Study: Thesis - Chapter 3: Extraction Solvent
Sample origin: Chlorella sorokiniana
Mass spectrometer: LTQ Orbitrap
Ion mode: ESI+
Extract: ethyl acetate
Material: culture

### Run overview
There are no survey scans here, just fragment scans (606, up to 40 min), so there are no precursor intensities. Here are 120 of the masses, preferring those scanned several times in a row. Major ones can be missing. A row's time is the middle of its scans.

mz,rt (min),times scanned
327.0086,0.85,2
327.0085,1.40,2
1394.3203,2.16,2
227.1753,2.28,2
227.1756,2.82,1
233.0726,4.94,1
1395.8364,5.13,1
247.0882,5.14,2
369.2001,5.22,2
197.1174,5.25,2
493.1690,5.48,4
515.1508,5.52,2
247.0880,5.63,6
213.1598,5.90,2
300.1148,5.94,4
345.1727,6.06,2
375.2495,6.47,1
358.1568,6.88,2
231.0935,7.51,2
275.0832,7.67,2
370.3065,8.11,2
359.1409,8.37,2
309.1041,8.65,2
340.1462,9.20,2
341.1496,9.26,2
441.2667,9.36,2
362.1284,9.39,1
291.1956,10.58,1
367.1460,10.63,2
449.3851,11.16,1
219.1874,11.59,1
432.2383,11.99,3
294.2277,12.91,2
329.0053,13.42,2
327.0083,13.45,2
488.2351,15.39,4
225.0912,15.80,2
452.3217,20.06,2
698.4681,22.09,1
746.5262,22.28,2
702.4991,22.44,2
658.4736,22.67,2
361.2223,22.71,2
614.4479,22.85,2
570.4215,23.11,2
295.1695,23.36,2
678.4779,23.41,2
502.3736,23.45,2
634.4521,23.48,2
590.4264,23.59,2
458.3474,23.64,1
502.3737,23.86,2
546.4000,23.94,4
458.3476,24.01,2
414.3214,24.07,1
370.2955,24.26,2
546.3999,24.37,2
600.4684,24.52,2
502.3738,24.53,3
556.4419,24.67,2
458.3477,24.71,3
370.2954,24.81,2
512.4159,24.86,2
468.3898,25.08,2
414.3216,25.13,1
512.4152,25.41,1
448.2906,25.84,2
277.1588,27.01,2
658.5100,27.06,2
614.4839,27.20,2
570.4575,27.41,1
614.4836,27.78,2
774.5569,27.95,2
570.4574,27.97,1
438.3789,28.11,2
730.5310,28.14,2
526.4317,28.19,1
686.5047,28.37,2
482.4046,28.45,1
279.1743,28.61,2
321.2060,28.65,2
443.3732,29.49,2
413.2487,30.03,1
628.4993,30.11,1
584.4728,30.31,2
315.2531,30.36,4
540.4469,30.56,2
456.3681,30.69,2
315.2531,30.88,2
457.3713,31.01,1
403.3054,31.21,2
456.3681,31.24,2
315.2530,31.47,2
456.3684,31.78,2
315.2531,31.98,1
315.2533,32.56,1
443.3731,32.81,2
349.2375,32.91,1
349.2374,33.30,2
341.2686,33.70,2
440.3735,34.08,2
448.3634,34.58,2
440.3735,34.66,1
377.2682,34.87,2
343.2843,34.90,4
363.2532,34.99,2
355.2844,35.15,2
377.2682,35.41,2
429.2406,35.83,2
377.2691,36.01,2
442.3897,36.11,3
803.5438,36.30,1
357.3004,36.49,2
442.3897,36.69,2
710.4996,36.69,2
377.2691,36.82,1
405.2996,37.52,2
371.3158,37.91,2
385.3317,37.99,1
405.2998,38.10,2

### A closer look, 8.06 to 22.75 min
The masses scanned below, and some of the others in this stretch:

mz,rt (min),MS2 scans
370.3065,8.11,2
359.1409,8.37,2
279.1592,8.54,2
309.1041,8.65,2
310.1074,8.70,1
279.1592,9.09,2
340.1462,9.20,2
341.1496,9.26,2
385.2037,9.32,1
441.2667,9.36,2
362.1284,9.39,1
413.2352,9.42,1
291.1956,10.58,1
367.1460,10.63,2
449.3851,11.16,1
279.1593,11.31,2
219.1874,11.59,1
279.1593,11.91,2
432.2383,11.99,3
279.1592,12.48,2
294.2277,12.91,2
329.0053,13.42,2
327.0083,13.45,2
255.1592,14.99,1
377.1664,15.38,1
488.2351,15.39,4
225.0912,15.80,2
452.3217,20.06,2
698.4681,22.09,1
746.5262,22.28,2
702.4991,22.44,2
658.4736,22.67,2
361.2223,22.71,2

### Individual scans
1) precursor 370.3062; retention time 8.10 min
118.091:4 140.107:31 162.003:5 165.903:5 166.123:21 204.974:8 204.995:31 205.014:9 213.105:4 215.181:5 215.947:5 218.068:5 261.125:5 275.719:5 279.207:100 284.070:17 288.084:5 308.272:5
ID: Small ions: 166.123 C10H16NO+, 140.107 C8H14NO+.

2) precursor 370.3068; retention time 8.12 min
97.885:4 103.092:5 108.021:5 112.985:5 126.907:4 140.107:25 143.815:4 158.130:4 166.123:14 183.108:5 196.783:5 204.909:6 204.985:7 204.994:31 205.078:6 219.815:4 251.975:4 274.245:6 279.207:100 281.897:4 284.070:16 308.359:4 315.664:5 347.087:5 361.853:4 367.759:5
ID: Small ions: 166.123 C10H16NO+, 140.107 C8H14NO+.

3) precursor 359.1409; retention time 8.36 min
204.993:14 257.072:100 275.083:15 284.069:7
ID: Formula candidates: C20H24O4P+ 0.13.

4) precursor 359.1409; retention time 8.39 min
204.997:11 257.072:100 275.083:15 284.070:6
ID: Formula candidates: C20H24O4P+ 0.35.

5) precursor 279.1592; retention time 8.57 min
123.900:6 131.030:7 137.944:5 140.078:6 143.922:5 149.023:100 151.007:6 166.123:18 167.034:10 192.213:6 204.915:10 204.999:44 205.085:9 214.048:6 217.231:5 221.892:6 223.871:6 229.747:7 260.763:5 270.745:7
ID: Likely formula C16H22O4 ([M+H]+, ion C16H23O4+). (p = 0.81). Likely class: Benzene and substituted derivatives.
Fragment ions: 167.034 C8H7O4+ loss of C8H16 | 205.085 C12H13O3+ loss of C4H10O
Ranked candidates for C16H22O4 [M+H]+: Dibutyl phthalate, CCCCOC(=O)c1ccccc1C(=O)OCCCC, p=17% | Diisobutyl phthalate, CC(C)COC(=O)c1ccccc1C(=O)OCC(C)C, p=4% | 2-O-butan-2-yl 1-O-butyl benzene-1,2-dicarboxylate, CCCCOC(=O)c1ccccc1C(=O)OC(C)CC, p=3% | none of these, p=76%

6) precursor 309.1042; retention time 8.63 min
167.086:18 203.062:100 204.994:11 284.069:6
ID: Small ions: 167.086 C13H11+. Formula candidates: C19H18O2P+ 0.15.

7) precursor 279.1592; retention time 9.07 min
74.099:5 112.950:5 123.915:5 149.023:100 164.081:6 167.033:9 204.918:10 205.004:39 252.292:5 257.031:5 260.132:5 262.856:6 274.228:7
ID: The ion is C16H23O4+. (p = 0.93). Likely class: Benzene and substituted derivatives. A better scan would help confirm this.
Fragment ions: 167.033 C8H7O4+ loss of C8H16
Ranked candidates for C16H22O4 [M+H]+: Dibutyl phthalate, CCCCOC(=O)c1ccccc1C(=O)OCCCC, p=9% | Diisobutyl phthalate, CC(C)COC(=O)c1ccccc1C(=O)OCC(C)C, p=3% | none of these, p=88%

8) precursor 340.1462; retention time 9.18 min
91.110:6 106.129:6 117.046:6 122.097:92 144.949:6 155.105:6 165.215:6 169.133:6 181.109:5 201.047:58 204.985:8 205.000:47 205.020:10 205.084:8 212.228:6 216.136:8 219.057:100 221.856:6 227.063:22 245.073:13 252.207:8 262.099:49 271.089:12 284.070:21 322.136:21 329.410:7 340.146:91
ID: Losses from the precursor: H2O to 322.136, C6H6 to 262.099. Formula candidates: C20H23NO2P+ 0.85; C21H23ClNO+ 0.12. If right, neutral C20H22NO2P, [M+H]+. Assuming C20H23NO2P+: assigned product ions: 271.089 C16H16O2P+, 262.099 C14H17NO2P+, 245.073 C14H14O2P+, 219.057 C12H12O2P+.

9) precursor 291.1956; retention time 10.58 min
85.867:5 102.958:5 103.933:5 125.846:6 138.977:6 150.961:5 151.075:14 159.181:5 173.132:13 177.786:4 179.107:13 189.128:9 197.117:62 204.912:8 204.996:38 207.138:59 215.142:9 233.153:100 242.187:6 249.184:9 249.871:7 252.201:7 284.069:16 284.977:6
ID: Likely formula C18H26O3 ([M+H]+, ion C18H27O3+). (p = 0.84).
Fragment ions: 151.075 C9H11O2+ loss of C9H16O | 173.132 C13H17+ loss of C5H10O3 | 179.107 C11H15O2+ loss of C7H12O | 189.128 C13H17O+ loss of C5H10O2 | 197.117 C11H17O3+ loss of C7H10 | 207.138 C13H19O2+ loss of C5H8O | 233.153 C15H21O2+ loss of C3H6O | 249.184 C16H25O2+ loss of C2H2O

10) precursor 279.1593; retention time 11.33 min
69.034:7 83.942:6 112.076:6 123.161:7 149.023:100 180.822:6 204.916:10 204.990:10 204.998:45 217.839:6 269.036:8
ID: Likely formula C16H22O4 ([M+H]+, ion C16H23O4+). (p = 0.90). Likely class: Benzene and substituted derivatives. A better scan would help confirm this.
Fragment ions: 69.034 C4H5O+
Ranked candidates for C16H22O4 [M+H]+: Dibutyl phthalate, CCCCOC(=O)c1ccccc1C(=O)OCCCC, p=27% | Diisobutyl phthalate, CC(C)COC(=O)c1ccccc1C(=O)OCC(C)C, p=9% | di-sec-butyl phthalate, CCC(C)OC(=O)c1ccccc1C(=O)OC(C)CC, p=3% | MEHP, CCCCC(CC)COC(=O)c1ccccc1C(=O)O, p=3% | none of these, p=58%

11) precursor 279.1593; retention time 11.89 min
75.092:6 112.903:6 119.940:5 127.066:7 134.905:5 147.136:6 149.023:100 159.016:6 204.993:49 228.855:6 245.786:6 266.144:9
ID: Best ion formula, uncertain: C16H23O4+. (p = 0.90) Likely class: Benzene and substituted derivatives. A better scan would help confirm this.

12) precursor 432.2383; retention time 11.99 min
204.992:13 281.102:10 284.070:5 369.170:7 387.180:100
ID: Losses from the precursor: C2H7N to 387.180. Formula candidates: C24H34NO6+ 0.21.

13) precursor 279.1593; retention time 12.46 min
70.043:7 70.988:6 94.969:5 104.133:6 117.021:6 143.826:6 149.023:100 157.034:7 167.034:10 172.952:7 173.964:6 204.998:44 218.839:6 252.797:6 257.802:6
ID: Likely formula C16H22O4 ([M+H]+, ion C16H23O4+). (p = 0.78). Likely class: Benzene and substituted derivatives. A better scan would help confirm this.
Fragment ions: 167.034 C8H7O4+ loss of C8H16
Ranked candidates for C16H22O4 [M+H]+: Dibutyl phthalate, CCCCOC(=O)c1ccccc1C(=O)OCCCC, p=13% | Octyl hydrogen phthalate, CCCCCCCCOC(=O)c1ccccc1C(=O)O, p=3% | none of these, p=84%

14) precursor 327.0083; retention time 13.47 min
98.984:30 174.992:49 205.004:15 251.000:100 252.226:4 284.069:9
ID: Best ion formula, uncertain: C9H19Cl3O4P+. (p = 0.64). Likely class: Organic phosphoric acids and derivatives.
Ranked candidates for C9H18Cl3O4P [M+H]+: Tris(1-chloro-2-propyl)phosphate, CC(CCl)OP(=O)(OC(C)CCl)OC(C)CCl, p=7% | Tris(3-chloropropyl) phosphate, O=P(OCCCCl)(OCCCCl)OCCCCl, p=3% | none of these, p=90%

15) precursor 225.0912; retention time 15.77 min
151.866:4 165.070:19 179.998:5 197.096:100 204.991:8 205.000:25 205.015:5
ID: Losses from the precursor: CO to 197.096, C2H4O2 to 165.070. Formula candidates: C15H13O2+ 0.20.

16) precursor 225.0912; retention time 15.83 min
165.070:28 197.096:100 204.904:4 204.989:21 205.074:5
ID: Losses from the precursor: CO to 197.096, C2H4O2 to 165.070. Formula candidates: C15H13O2+ 0.54. If right, neutral C15H12O2, [M+H]+. Assuming C15H13O2+: fragments: 197.096 C14H13O+, 165.070 C13H9+.

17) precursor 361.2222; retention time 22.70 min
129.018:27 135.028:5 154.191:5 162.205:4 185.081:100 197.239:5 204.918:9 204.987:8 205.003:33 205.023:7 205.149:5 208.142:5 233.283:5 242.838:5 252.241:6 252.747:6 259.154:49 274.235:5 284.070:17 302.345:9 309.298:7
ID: Tributyl citrate, CCCCOC(=O)CC(O)(CC(=O)OCCCC)C(=O)OCCCC or a close isomer (C18H32O7, [M+H]+). (p = 0.99). Likely class: Carboxylic acids and derivatives.
Fragment ions: 129.018 C5H5O4+ | 135.028 C4H7O5+ | 185.081 C9H13O4+ loss of C9H20O3 | 259.154 C13H23O5+ loss of C5H10O2
Ranked candidates for C18H32O7 [M+H]+: Tributyl citrate, CCCCOC(=O)CC(O)(CC(=O)OCCCC)C(=O)OCCCC, p=44% | tris(2-methylpropyl) 2-hydroxypropane-1,2,3-tricarboxylate, CC(C)COC(=O)CC(O)(CC(=O)OCC(C)C)C(=O)OCC(C)C, p=4% | none of these, p=52%

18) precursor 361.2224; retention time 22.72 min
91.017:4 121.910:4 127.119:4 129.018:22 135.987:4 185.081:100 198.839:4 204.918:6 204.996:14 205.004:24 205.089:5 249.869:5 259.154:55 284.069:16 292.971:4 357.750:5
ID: [M+H]+ of C18H32O7; best candidate, uncertain: Tributyl citrate, CCCCOC(=O)CC(O)(CC(=O)OCCCC)C(=O)OCCCC. (p = 0.54).
Fragment ions: 129.018 C5H5O4+ | 185.081 C9H13O4+ loss of C9H20O3 | 259.154 C13H23O5+ loss of C5H10O2
Ranked candidates for C18H32O7 [M+H]+: Tributyl citrate, CCCCOC(=O)CC(O)(CC(=O)OCCCC)C(=O)OCCCC, p=54% | tris(2-methylpropyl) 2-hydroxypropane-1,2,3-tricarboxylate, CC(C)COC(=O)CC(O)(CC(=O)OCC(C)C)C(=O)OCC(C)C, p=3% | none of these, p=43%

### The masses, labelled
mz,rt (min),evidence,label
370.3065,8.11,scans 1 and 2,unassigned
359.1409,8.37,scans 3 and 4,unassigned
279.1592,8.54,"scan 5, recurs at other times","probably C16H22O4 [M+H]+ (perhaps background, or a peak's tail)"
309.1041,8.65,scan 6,unassigned
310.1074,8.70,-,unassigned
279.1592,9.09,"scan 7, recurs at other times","probably C16H23O4+ (perhaps background, or a peak's tail)"
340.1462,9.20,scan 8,unassigned
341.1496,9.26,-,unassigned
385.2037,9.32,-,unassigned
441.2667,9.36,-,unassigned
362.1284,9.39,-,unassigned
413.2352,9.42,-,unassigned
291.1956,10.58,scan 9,probably C18H26O3 [M+H]+
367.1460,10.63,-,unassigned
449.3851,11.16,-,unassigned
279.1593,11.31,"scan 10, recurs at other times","probably C16H22O4 [M+H]+ (perhaps background, or a peak's tail)"
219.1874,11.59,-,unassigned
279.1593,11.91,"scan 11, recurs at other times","tentatively C16H23O4+ (perhaps background, or a peak's tail)"
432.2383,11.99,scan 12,unassigned
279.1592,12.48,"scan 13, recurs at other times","probably C16H22O4 [M+H]+ (perhaps background, or a peak's tail)"
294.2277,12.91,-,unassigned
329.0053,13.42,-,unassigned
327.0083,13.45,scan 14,tentatively C9H19Cl3O4P+
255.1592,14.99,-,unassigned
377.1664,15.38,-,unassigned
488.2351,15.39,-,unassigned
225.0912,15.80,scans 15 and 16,unassigned
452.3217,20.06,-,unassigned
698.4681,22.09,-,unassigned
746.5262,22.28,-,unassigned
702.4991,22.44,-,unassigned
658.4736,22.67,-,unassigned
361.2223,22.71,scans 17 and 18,"Tributyl citrate or an isomer, C18H32O7 [M+H]+, usually a lab contaminant"